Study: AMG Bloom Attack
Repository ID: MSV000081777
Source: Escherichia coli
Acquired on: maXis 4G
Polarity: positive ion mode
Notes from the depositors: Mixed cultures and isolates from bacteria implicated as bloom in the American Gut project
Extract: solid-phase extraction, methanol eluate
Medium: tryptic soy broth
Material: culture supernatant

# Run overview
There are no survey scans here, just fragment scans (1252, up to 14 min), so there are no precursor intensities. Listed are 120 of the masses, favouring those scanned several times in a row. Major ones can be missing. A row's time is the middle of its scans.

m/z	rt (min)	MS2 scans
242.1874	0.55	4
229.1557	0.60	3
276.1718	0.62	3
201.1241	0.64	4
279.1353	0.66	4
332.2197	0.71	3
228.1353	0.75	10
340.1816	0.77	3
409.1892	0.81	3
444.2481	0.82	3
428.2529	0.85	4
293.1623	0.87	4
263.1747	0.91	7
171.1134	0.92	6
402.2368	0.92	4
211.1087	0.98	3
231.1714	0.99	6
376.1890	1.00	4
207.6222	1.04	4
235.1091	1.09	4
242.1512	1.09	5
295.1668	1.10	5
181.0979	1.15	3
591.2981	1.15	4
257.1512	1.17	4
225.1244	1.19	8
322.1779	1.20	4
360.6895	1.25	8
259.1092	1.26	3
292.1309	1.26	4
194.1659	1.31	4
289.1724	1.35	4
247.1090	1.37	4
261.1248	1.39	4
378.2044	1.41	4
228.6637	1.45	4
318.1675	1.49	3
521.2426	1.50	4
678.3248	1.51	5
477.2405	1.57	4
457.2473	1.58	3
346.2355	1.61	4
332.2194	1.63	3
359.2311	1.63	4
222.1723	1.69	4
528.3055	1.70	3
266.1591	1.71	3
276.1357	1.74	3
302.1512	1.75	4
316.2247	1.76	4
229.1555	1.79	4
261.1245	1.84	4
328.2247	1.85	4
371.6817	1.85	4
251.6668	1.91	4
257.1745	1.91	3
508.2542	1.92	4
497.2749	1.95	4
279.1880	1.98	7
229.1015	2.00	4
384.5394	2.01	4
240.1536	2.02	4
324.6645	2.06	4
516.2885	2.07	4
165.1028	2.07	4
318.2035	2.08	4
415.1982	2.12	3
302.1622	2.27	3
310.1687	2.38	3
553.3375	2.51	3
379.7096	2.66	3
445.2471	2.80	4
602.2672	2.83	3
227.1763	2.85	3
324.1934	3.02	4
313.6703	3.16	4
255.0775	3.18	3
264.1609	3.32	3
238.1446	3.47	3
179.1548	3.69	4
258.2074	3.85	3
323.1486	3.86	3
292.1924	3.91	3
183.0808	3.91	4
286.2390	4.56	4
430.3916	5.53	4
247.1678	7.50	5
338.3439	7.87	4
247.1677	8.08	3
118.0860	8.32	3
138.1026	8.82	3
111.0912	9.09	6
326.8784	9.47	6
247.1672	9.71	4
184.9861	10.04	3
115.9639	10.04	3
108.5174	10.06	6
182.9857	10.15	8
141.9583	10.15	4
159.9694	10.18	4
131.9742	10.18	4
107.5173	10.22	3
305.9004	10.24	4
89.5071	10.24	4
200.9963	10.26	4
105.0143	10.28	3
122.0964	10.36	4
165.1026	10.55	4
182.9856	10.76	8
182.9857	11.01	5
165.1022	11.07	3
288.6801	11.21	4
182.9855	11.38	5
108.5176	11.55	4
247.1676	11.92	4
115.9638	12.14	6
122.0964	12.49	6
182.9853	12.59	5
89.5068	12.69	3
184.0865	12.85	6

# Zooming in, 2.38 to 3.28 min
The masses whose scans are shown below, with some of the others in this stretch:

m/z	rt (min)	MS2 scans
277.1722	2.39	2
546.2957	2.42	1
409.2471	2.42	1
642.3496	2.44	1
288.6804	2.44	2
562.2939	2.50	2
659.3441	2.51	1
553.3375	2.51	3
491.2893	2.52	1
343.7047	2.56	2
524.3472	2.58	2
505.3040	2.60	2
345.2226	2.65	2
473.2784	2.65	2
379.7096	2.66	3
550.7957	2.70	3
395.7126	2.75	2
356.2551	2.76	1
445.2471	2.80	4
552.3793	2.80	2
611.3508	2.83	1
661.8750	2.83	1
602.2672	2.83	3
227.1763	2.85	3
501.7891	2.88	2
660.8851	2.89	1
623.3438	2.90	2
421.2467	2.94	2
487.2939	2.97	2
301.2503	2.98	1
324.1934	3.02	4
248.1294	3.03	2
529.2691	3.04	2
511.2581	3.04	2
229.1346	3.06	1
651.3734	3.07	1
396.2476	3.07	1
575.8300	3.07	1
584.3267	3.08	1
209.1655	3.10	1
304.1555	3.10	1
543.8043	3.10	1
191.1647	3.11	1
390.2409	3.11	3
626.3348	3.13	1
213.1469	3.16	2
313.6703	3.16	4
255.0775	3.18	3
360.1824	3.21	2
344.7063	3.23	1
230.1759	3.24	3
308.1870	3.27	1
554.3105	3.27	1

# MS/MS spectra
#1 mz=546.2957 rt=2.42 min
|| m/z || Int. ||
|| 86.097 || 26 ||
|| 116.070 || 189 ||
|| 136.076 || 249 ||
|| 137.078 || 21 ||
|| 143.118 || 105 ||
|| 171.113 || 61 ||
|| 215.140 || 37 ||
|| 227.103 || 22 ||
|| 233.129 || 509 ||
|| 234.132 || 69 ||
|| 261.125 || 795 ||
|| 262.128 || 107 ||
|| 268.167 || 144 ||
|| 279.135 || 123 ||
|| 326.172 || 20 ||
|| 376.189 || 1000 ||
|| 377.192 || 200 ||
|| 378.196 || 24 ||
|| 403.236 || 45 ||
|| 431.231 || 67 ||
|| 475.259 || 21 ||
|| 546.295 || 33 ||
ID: Likely formula C27H39N5O7 ([M+H]+, ion C27H40N5O7+). Estimated probability 1.00.
Possible structures for C27H39N5O7 [M+H]+ (probability):
CC(N)C(=O)NC(C(=O)N1CCCC1C(=O)NC(Cc1ccc(O)cc1)C(=O)N1CCCC1C(=O)O)C(C)C (9%)
CCC(C)C(NC(=O)CN)C(=O)N1CCCC1C(=O)NC(Cc1ccc(O)cc1)C(=O)N1CCCC1C(=O)O (in silico) (3%)
other (88%)
Fragment ions:
116.070 C5H10NO2+
136.076 C8H10NO+
143.118 C7H15N2O+
171.113 C8H15N2O2+
233.129 C13H17N2O2+
261.125 C14H17N2O3+
431.231 C22H31N4O5+
546.295 precursor

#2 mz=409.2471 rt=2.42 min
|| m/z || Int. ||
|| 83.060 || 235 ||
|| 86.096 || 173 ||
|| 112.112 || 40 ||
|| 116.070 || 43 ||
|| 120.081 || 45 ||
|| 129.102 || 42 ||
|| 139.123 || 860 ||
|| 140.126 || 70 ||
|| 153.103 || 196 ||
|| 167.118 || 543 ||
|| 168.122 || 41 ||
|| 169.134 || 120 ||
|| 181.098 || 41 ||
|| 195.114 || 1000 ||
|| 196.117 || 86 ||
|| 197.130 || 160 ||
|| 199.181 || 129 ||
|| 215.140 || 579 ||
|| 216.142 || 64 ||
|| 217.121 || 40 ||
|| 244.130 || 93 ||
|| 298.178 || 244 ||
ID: Likely formula C20H32N4O5 ([M+H]+, ion C20H33N4O5+). Estimated probability 0.97. Class: Carboxylic acids and derivatives.
Possible structures for C20H32N4O5 [M+H]+ (probability):
CC(C)C(NC(=O)C1CCCN1C(=O)C1CCCN1C(=O)C1CCCN1)C(=O)O (in silico) (7%)
CC(C)C(NC(=O)C1CCCN1C(=O)C1CCCN1)C(=O)N1CCCC1C(=O)O (in silico) (5%)
other (88%)
Fragment ions:
83.060 C4H7N2+
86.096 C5H12N+
112.112 C7H14N+
116.070 C5H10NO2+
120.081 C8H10N+
129.102 C6H13N2O+
139.123 C8H15N2+
153.103 C8H13N2O+
167.118 C9H15N2O+
169.134 C9H17N2O+
181.098 C9H13N2O2+
195.114 C10H15N2O2+
197.130 C10H17N2O2+
199.181 C11H23N2O+
215.140 C10H19N2O3+
244.130 C10H18N3O4+

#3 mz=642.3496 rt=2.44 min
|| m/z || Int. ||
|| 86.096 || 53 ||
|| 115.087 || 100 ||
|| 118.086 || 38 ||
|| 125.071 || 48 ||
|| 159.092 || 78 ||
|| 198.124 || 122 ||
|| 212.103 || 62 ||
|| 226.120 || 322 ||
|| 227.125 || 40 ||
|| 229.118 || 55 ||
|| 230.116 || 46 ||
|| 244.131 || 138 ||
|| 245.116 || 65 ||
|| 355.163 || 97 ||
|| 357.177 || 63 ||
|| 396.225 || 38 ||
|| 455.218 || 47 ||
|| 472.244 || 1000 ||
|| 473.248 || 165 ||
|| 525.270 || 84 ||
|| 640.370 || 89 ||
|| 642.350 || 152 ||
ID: Likely formula C28H47N7O10 ([M+H]+, ion C28H48N7O10+). Estimated probability 0.96.
Fragment ions:
86.096 C5H12N+
115.087 C5H11N2O+
125.071 C6H9N2O+
159.092 C10H11N2+
198.124 C9H16N3O2+
212.103 C9H14N3O3+
226.120 C10H16N3O3+
642.350 precursor

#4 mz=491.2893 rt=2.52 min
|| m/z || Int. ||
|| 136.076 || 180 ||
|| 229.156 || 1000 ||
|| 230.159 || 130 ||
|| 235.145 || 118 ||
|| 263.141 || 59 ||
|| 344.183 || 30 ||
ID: Likely formula C25H38N4O6 ([M+H]+, ion C25H39N4O6+). Estimated probability 0.98.
Possible structures for C25H38N4O6 [M+H]+ (probability):
tyrosyl-l-valyl-l-prolyl-l-leucine, CC(C)CC(NC(=O)C1CCCN1C(=O)C(NC(=O)C(N)Cc1ccc(O)cc1)C(C)C)C(=O)O (46%)
CCC(C)C(NC(=O)C1CCCN1C(=O)C(NC(=O)C(N)Cc1ccc(O)cc1)C(C)C)C(=O)O (in silico) (9%)
other (45%)
Fragment ions:
136.076 C8H10NO+
229.156 C11H21N2O3+
235.145 C13H19N2O2+

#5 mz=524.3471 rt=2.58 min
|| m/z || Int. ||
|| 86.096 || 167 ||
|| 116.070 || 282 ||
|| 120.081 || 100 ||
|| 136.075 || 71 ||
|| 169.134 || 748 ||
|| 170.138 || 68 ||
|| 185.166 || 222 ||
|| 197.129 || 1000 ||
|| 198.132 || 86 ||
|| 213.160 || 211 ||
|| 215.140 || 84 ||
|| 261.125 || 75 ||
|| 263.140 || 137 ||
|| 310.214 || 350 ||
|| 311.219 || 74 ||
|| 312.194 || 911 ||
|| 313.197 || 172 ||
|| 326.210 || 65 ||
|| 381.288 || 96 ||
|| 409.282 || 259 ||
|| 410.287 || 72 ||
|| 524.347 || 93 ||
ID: Likely formula C26H45N5O6 ([M+H]+, ion C26H46N5O6+). Estimated probability 0.97. Class: Polypeptides.
Possible structures for C26H45N5O6 [M+H]+ (probability):
CC(C)CC(NC(=O)C(N)C(C)C)C(=O)N1CCCC1C(=O)NC(C(=O)N1CCCC1C(=O)O)C(C)C (45%)
CCC(C)C(NC(=O)C(N)C(C)C)C(=O)N1CCCC1C(=O)NC(C(=O)N1CCCC1C(=O)O)C(C)C (in silico) (5%)
other (50%)
Fragment ions:
86.096 C5H12N+
116.070 C5H10NO2+
120.081 C8H10N+
136.075 C8H10NO+
169.134 C9H17N2O+
185.166 C10H21N2O+
197.129 C10H17N2O2+
213.160 C11H21N2O2+
215.140 C10H19N2O3+
263.140 C14H19N2O3+
310.214 C16H28N3O3+
312.194 C15H26N3O4+
326.210 C16H28N3O4+
409.282 C21H37N4O4+
524.347 precursor

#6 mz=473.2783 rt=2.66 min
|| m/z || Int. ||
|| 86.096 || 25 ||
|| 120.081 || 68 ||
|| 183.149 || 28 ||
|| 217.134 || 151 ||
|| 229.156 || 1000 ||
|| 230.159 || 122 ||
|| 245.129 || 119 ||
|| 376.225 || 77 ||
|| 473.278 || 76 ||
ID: Likely formula C25H36N4O5 ([M+H]+, ion C25H37N4O5+). Estimated probability 1.00. Class: Polypeptides.
Possible structures for C25H36N4O5 [M+H]+ (probability):
CCC(C)C(NC(=O)C1CCCN1C(=O)C(Cc1ccccc1)NC(=O)C1CCCN1)C(=O)O (in silico) (19%)
CC(C)CC(NC(=O)C1CCCN1C(=O)C(Cc1ccccc1)NC(=O)C1CCCN1)C(=O)O (in silico) (3%)
other (78%)
Fragment ions:
120.081 C8H10N+
217.134 C13H17N2O+
229.156 C11H21N2O3+
245.129 C14H17N2O2+
376.225 C20H30N3O4+ (C5H7NO lost)
473.278 precursor

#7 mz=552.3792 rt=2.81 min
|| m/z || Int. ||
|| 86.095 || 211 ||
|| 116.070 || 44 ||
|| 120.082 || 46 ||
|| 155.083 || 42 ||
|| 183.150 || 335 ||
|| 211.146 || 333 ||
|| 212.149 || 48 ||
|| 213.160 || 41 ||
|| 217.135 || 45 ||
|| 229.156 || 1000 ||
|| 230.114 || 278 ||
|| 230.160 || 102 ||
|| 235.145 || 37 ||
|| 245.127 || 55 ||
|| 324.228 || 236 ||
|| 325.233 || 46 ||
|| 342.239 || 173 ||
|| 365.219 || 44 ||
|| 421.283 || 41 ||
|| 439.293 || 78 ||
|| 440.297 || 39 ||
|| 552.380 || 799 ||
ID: Likely formula C28H49N5O6 ([M+H]+, ion C28H50N5O6+). Estimated probability 0.95.
Possible structures for C28H49N5O6 [M+H]+ (probability):
CC(C)CC(N)C(=O)N1CCCC1C(=O)NC(CC(C)C)C(=O)N1CCCC1C(=O)NC(CC(C)C)C(=O)O (33%)
CCC(C)C(N)C(=O)N1CCCC1C(=O)NC(C(=O)N1CCCC1C(=O)NC(C(=O)O)C(C)CC)C(C)CC (in silico) (10%)
other (57%)
Fragment ions:
86.095 C5H12N+
116.070 C5H10NO2+
120.082 C8H10N+
155.083 C7H11N2O2+
183.150 C10H19N2O+
211.146 C11H19N2O2+
213.160 C11H21N2O2+
217.135 C13H17N2O+
229.156 C11H21N2O3+
230.114 C9H16N3O4+
324.228 C17H30N3O3+
365.219 C18H29N4O4+
552.380 precursor

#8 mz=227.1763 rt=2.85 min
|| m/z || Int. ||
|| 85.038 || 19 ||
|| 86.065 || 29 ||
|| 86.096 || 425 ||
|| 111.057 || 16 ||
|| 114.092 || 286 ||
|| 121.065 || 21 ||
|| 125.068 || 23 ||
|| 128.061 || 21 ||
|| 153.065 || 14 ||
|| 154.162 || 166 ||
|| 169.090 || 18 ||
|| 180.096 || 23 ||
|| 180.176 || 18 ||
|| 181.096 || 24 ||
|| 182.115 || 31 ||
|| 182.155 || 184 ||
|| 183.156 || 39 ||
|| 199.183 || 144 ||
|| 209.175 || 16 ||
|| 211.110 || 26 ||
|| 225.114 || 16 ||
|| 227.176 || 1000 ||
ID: Composition C12H23N2O2+; not identified further. Estimated probability 1.00.
Fragment ions:
85.038 C3H5N2O+
86.096 C5H12N+
114.092 C6H12NO+
121.065 C8H9O+
182.155 C11H20NO+ (CH3NO lost)
199.183 C11H23N2O+ (CO lost)
227.176 precursor

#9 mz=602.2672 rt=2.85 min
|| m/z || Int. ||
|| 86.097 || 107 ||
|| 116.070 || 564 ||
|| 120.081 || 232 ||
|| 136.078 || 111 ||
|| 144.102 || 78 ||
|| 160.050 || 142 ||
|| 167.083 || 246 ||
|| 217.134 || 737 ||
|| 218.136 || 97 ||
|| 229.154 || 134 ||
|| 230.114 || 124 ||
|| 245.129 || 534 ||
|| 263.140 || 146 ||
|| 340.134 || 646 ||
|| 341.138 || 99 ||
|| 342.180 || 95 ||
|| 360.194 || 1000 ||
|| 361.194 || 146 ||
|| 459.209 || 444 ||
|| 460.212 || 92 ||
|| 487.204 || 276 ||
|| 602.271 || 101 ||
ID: Likely formula C29H39N5O7S ([M+H]+, ion C29H40N5O7S+). Estimated probability 0.99.
Possible structures for C29H39N5O7S [M+H]+ (probability):
CSCCC(NC(=O)C1CCC(=O)N1)C(=O)N1CCCC1C(=O)NC(Cc1ccccc1)C(=O)N1CCCC1C(=O)O (in silico) (21%)
other (79%)
Fragment ions:
86.097 C5H12N+
116.070 C5H10NO2+
120.081 C8H10N+
144.102 C7H14NO2+
160.050 C8H6N3O+
217.134 C13H17N2O+
229.154 C11H21N2O3+
230.114 C9H16N3O4+
245.129 C14H17N2O2+
602.271 precursor

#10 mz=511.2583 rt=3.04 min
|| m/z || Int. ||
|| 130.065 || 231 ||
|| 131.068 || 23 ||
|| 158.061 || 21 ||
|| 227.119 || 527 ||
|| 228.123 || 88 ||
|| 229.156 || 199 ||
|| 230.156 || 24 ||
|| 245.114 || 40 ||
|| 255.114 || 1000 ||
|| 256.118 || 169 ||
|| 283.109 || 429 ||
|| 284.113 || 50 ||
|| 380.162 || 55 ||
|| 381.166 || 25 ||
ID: Likely formula C27H34N4O6 ([M+H]+, ion C27H35N4O6+). Estimated probability 0.96.
Fragment ions:
130.065 C9H8N+
227.119 C14H15N2O+
229.156 C11H21N2O3+
255.114 C15H15N2O2+
283.109 C16H15N2O3+

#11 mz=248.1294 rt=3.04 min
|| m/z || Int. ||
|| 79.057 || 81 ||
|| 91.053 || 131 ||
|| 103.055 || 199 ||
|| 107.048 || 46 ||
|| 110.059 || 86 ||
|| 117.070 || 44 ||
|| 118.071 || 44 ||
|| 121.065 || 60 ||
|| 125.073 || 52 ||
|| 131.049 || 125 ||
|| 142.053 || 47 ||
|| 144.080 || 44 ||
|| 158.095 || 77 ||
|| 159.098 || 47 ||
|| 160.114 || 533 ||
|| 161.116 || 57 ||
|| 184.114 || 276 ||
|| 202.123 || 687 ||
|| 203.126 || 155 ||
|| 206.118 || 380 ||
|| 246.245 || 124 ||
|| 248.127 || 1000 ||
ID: Likely formula C14H17NO3 ([M+H]+, ion C14H18NO3+). Estimated probability 0.91. Class: Carboxylic acids and derivatives.
Possible structures for C14H17NO3 [M+H]+ (probability):
2-(4-oxopent-2-en-2-ylamino)-3-phenylpropanoic acid, CC(=O)C=C(C)NC(Cc1ccccc1)C(=O)O (44%)
other (56%)
Fragment ions:
91.053 C7H7+
103.055 C8H7+
107.048 C7H7O+
110.059 C6H8NO+
117.070 C9H9+
121.065 C8H9O+
131.049 C9H7O+
144.080 C10H10N+
158.095 C11H12N+ (C3H6O3 lost)
160.114 C11H14N+ (C3H4O3 lost)
184.114 C13H14N+ (CH2O2 + H2O lost)
202.123 C13H16NO+ (CH2O2 lost)
206.118 C12H16NO2+ (C2H2O lost)
248.127 precursor

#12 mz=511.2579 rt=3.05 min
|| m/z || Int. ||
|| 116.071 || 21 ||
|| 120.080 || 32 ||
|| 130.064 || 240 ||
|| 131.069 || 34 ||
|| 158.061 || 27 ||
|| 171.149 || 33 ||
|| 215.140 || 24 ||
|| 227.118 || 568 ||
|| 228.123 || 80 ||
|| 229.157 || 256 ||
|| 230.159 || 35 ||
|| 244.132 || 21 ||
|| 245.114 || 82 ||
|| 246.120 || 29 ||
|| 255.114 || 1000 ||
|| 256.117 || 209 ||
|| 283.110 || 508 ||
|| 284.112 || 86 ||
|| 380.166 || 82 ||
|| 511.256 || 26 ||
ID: Likely formula C27H34N4O6 ([M+H]+, ion C27H35N4O6+). Estimated probability 0.94.
Fragment ions:
130.064 C9H8N+
227.118 C14H15N2O+
245.114 C10H17N2O5+
283.110 C16H15N2O3+
380.166 C26H22NO2+
511.256 precursor

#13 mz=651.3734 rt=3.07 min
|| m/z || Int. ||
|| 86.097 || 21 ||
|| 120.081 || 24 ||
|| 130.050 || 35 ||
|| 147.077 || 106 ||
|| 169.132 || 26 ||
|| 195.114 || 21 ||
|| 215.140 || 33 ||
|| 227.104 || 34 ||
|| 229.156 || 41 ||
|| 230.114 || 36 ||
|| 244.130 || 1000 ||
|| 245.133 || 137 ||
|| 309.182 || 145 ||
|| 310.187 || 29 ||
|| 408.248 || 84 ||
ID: Likely formula C31H50N6O9 ([M+H]+, ion C31H51N6O9+). Estimated probability 0.91.
Fragment ions:
147.077 C5H11N2O3+
244.130 C10H18N3O4+

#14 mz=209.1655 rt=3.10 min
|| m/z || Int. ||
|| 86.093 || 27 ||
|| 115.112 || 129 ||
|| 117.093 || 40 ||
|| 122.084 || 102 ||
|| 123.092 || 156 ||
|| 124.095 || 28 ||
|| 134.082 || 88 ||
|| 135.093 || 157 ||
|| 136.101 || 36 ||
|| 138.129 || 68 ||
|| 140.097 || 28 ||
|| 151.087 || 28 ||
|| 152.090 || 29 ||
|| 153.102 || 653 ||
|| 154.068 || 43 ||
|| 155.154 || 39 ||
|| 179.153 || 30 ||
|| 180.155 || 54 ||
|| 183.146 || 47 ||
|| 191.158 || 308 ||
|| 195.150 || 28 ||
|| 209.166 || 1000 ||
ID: Likely formula C12H20N2O ([M+H]+, ion C12H21N2O+). Estimated probability 0.91.
Possible structures for C12H20N2O [M+H]+ (probability):
[4-[butyl(methyl)amino]-6-methyl-3-pyridinyl]methanol, CCCCN(C)c1cc(C)ncc1CO (9%)
Cc1cc(N(C)CC(C)C)c(CO)cn1 (9%)
other (82%)
Fragment ions:
115.112 C7H15O+ (C5H6N2 lost)
123.092 C7H11N2+ (C5H10O lost)
135.093 C8H11N2+ (C4H10O lost)
138.129 C9H16N+ (C3H5NO lost)
151.087 C8H11N2O+ (C4H10 lost)
153.102 C8H13N2O+ (C4H8 lost)
155.154 C9H19N2+ (C3H2O lost)
179.153 C11H19N2+ (CH2O lost)
195.150 C11H19N2O+ (CH2 lost)
209.166 precursor

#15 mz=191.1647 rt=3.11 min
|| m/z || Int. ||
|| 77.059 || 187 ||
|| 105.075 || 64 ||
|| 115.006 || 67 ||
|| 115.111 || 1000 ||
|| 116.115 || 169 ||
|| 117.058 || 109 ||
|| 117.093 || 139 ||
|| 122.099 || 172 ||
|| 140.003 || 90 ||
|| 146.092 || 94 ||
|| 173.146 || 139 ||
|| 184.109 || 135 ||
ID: Likely formula C10H22O3 ([M+H]+, ion C10H23O3+). This scan alone may not settle the call. Estimated probability 0.80.
Fragment ions:
77.059 C3H9O2+
115.111 C7H15O+ (C3H8O2 lost)

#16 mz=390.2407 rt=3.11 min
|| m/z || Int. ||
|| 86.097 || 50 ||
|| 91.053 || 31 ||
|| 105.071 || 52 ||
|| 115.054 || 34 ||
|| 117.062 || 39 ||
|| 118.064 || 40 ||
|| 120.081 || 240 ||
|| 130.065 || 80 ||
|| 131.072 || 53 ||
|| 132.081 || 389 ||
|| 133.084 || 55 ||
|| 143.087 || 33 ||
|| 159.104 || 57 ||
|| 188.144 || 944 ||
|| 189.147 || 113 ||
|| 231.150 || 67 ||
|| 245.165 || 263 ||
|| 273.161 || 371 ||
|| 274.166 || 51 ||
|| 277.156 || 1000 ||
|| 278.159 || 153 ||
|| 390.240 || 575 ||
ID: Ion formula probably C21H32N3O4+. Estimated probability 0.78.
Fragment ions:
86.097 C5H12N+
105.071 C8H9+
120.081 C8H10N+
130.065 C9H8N+
131.072 C6H11O3+
132.081 C9H10N+
188.144 C13H18N+
231.150 C14H19N2O+
245.165 C15H21N2O+
273.161 C16H21N2O2+

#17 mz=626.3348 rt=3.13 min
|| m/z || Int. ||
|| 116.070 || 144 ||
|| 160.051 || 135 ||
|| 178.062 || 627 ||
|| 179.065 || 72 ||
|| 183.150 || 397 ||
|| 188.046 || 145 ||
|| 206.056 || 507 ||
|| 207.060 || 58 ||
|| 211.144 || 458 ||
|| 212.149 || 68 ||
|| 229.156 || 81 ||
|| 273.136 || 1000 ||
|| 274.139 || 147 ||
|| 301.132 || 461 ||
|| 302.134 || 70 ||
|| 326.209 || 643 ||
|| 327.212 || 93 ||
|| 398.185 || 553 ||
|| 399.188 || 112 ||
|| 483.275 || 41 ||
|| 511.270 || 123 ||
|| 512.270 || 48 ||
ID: Likely formula C31H43N7O7 ([M+H]+, ion C31H44N7O7+). Estimated probability 0.96.
Fragment ions:
116.070 C5H10NO2+
160.051 C8H6N3O+
178.062 C8H8N3O2+
183.150 C10H19N2O+
188.046 C9H6N3O2+
206.056 C9H8N3O3+
211.144 C11H19N2O2+
398.185 C20H24N5O4+
512.270 C30H34N5O3+

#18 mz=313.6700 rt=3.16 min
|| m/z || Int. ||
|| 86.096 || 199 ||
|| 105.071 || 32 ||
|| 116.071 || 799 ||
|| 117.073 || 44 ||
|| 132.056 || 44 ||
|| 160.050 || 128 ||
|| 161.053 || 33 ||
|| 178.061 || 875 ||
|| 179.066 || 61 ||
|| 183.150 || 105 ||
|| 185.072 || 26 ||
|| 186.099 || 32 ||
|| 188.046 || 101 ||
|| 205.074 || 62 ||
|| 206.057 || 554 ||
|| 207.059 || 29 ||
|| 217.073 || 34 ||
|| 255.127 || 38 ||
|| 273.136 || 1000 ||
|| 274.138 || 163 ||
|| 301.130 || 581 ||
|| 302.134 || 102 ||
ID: Fragments with one fitting formula: 86.096 C5H12N+. Commonly read as 86.096 (leucine or isoleucine immonium), though other structures fit. Formula: undetermined. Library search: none.

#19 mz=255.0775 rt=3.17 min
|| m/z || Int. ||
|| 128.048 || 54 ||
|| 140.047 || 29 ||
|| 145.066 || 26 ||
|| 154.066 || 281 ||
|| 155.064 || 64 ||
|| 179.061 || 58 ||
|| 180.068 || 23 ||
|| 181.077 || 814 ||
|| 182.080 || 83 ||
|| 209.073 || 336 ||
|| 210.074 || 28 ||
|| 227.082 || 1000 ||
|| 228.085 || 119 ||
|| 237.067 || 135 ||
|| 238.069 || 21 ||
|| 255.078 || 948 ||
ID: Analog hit: 11-Hydroxycanthin-6-one | O=c1cccc2c1c1cc[nH]c3ccc(=O)n2c31 | [M+H]+ | delta +18.0106 | +H2O. 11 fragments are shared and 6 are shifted. That gives C14H11N2O3+. Suggests water added: a hydrated form, or a less dehydrated ion of the same compound. Treat the relationship as a lead only.
Fragment ions:
128.048 C9H6N+
145.066 C10H9O+
154.066 C11H8N+
179.061 C12H7N2+ (C2H4O3 lost)
181.077 C12H9N2+ (C2H2O3 lost)
209.073 C13H9N2O+ (CH2O2 lost)
227.082 C13H11N2O2+ (CO lost)
237.067 C14H9N2O2+ (H2O lost)
255.078 precursor

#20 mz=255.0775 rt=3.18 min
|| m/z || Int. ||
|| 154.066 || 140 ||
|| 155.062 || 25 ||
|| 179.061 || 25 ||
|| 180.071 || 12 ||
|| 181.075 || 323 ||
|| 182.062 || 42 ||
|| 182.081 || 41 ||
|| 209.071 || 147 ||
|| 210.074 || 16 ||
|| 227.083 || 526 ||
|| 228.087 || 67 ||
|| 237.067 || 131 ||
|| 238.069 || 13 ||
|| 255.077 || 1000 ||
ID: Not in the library, but it fragments like 11-Hydroxycanthin-6-one (O=c1cccc2c1c1cc[nH]c3ccc(=O)n2c31) offset by +18.0106 = +H2O. 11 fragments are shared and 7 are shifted. Ion formula C14H11N2O3+. Likely change: water added: a hydrated form, or a less dehydrated ion of the same compound. The formula is firmer than the structure.
Fragment ions:
154.066 C11H8N+
155.062 C10H7N2+
179.061 C12H7N2+ (C2H4O3 lost)
181.075 C12H9N2+ (C2H2O3 lost)
209.071 C13H9N2O+ (CH2O2 lost)
227.083 C13H11N2O2+ (CO lost)
237.067 C14H9N2O2+ (H2O lost)
255.077 precursor

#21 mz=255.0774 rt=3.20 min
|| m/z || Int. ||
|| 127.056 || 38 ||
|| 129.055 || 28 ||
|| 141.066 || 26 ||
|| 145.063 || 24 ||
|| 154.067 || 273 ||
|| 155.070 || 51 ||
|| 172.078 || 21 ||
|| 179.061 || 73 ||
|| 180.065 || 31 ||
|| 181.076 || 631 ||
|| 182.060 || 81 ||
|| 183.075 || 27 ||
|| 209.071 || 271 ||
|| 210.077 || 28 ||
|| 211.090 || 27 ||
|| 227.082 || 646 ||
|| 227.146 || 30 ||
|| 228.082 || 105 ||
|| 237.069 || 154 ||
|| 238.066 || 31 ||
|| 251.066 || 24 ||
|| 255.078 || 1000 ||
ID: Composition C14H11N2O3+; not identified further. Estimated probability 1.00.
Fragment ions:
127.056 C10H7+
154.067 C11H8N+
179.061 C12H7N2+ (C2H4O3 lost)
181.076 C12H9N2+ (C2H2O3 lost)
182.060 C12H8NO+ (C2H3NO2 lost)
209.071 C13H9N2O+ (CH2O2 lost)
227.082 C13H11N2O2+ (CO lost)
255.078 precursor

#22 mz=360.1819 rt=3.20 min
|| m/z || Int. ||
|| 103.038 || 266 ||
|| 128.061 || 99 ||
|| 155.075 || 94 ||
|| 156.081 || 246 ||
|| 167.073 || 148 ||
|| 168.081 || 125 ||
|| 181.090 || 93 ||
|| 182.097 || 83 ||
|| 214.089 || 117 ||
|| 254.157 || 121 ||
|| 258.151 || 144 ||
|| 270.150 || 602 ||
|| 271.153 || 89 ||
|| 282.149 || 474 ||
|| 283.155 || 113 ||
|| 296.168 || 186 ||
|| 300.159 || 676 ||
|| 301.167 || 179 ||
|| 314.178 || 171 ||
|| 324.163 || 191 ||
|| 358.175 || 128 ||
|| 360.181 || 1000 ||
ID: Likely formula C20H25NO5 ([M+H]+, ion C20H26NO5+). Estimated probability 0.94.
Fragment ions:
103.038 C4H7O3+
156.081 C11H10N+
168.081 C12H10N+
182.097 C13H12N+
258.151 C16H20NO2+
270.150 C17H20NO2+ (C3H6O3 lost)
282.149 C18H20NO2+ (C2H6O3 lost)
300.159 C18H22NO3+ (C2H4O2 lost)
314.178 C19H24NO3+ (CH2O2 lost)
360.181 precursor

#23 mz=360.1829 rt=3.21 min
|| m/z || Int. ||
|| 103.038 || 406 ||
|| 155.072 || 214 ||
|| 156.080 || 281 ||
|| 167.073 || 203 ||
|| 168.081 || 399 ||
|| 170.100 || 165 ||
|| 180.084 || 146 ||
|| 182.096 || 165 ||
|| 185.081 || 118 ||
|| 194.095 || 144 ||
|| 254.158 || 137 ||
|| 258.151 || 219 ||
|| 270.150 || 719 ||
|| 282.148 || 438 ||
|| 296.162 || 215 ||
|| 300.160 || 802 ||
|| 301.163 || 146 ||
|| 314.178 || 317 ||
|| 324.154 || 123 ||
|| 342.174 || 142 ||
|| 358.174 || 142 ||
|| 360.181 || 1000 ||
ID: Likely formula C20H25NO5 ([M+H]+, ion C20H26NO5+). Estimated probability 0.95.
Fragment ions:
103.038 C4H7O3+
156.080 C11H10N+
168.081 C12H10N+
182.096 C13H12N+
185.081 C9H13O4+
194.095 C14H12N+
258.151 C16H20NO2+
270.150 C17H20NO2+ (C3H6O3 lost)
282.148 C18H20NO2+ (C2H6O3 lost)
300.160 C18H22NO3+ (C2H4O2 lost)
342.174 C20H24NO4+ (H2O lost)

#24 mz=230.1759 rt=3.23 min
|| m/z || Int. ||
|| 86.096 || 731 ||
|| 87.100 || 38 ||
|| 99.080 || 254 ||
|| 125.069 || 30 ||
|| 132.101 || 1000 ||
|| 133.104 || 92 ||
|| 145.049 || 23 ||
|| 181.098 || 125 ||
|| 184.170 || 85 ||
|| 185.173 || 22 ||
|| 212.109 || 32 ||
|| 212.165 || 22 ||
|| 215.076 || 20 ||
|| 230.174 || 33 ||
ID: Likely formula C12H23NO3 ([M+H]+, ion C12H24NO3+). Estimated probability 0.99. Class: Carboxylic acids and derivatives.
Fragment ions:
86.096 C5H12N+
99.080 C6H11O+
132.101 C6H14NO2+ (C6H10O lost)
184.170 C11H22NO+ (CH2O2 lost)
230.174 precursor

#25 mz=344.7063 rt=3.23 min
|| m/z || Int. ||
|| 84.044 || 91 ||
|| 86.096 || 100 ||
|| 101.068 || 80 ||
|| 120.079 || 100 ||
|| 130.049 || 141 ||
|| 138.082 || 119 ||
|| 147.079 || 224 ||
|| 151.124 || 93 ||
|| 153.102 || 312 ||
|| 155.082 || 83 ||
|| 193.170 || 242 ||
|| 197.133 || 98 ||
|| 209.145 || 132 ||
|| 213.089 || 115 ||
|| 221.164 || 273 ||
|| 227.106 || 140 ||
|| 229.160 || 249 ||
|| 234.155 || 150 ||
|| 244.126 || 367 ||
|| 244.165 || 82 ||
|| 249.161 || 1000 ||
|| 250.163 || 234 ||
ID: Fragments with one fitting formula: 86.096 C5H12N+. Formula: undetermined. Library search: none.

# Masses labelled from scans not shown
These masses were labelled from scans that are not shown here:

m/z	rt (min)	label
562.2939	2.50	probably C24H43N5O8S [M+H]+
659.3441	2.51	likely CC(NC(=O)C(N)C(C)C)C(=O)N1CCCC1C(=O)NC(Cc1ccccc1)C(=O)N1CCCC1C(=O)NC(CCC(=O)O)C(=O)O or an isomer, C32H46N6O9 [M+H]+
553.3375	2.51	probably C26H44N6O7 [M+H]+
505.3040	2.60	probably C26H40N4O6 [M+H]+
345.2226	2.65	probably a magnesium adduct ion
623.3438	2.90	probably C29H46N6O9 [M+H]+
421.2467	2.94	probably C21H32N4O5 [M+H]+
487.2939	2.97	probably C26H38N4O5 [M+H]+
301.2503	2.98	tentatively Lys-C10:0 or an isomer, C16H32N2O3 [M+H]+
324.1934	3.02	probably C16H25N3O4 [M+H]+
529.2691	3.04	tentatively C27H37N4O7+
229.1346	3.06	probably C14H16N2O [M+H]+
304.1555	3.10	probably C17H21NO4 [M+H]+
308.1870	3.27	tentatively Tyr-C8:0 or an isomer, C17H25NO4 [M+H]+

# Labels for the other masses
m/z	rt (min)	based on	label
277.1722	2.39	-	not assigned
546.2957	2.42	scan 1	probably C27H39N5O7 [M+H]+
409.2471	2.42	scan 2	probably C20H32N4O5 [M+H]+
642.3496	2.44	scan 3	probably C28H47N7O10 [M+H]+
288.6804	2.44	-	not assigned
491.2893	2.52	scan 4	probably C25H38N4O6 [M+H]+
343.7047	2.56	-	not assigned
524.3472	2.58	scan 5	probably C26H45N5O6 [M+H]+
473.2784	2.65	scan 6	probably C25H36N4O5 [M+H]+
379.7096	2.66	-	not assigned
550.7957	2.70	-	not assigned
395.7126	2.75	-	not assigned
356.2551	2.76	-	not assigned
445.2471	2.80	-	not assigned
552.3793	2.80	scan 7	probably C28H49N5O6 [M+H]+
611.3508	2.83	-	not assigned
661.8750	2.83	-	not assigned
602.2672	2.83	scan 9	probably C29H39N5O7S [M+H]+
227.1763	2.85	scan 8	C12H23N2O2+
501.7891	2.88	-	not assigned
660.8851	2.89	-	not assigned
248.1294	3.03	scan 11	probably C14H17NO3 [M+H]+
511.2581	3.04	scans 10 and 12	probably C27H34N4O6 [M+H]+
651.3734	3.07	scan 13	probably C31H50N6O9 [M+H]+
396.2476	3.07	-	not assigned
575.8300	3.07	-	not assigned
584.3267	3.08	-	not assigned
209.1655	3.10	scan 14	probably C12H20N2O [M+H]+
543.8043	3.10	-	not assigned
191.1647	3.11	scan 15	probably C10H22O3 [M+H]+
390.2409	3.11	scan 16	tentatively C21H32N3O4+
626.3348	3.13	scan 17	probably C31H43N7O7 [M+H]+
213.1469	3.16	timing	probably [M+Na]+ of the molecule that gives 191.1647 (C10H22O3)
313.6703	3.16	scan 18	not assigned
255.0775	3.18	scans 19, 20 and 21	C14H11N2O3+
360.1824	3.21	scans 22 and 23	probably C20H25NO5 [M+H]+
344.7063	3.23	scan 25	not assigned
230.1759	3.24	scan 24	probably C12H23NO3 [M+H]+
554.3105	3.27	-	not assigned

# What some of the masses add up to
- At 3.11 min, 2 masses probably come from one molecule, C10H22O3: 191.1647 [M+H]+ and 213.1469 [M+Na]+.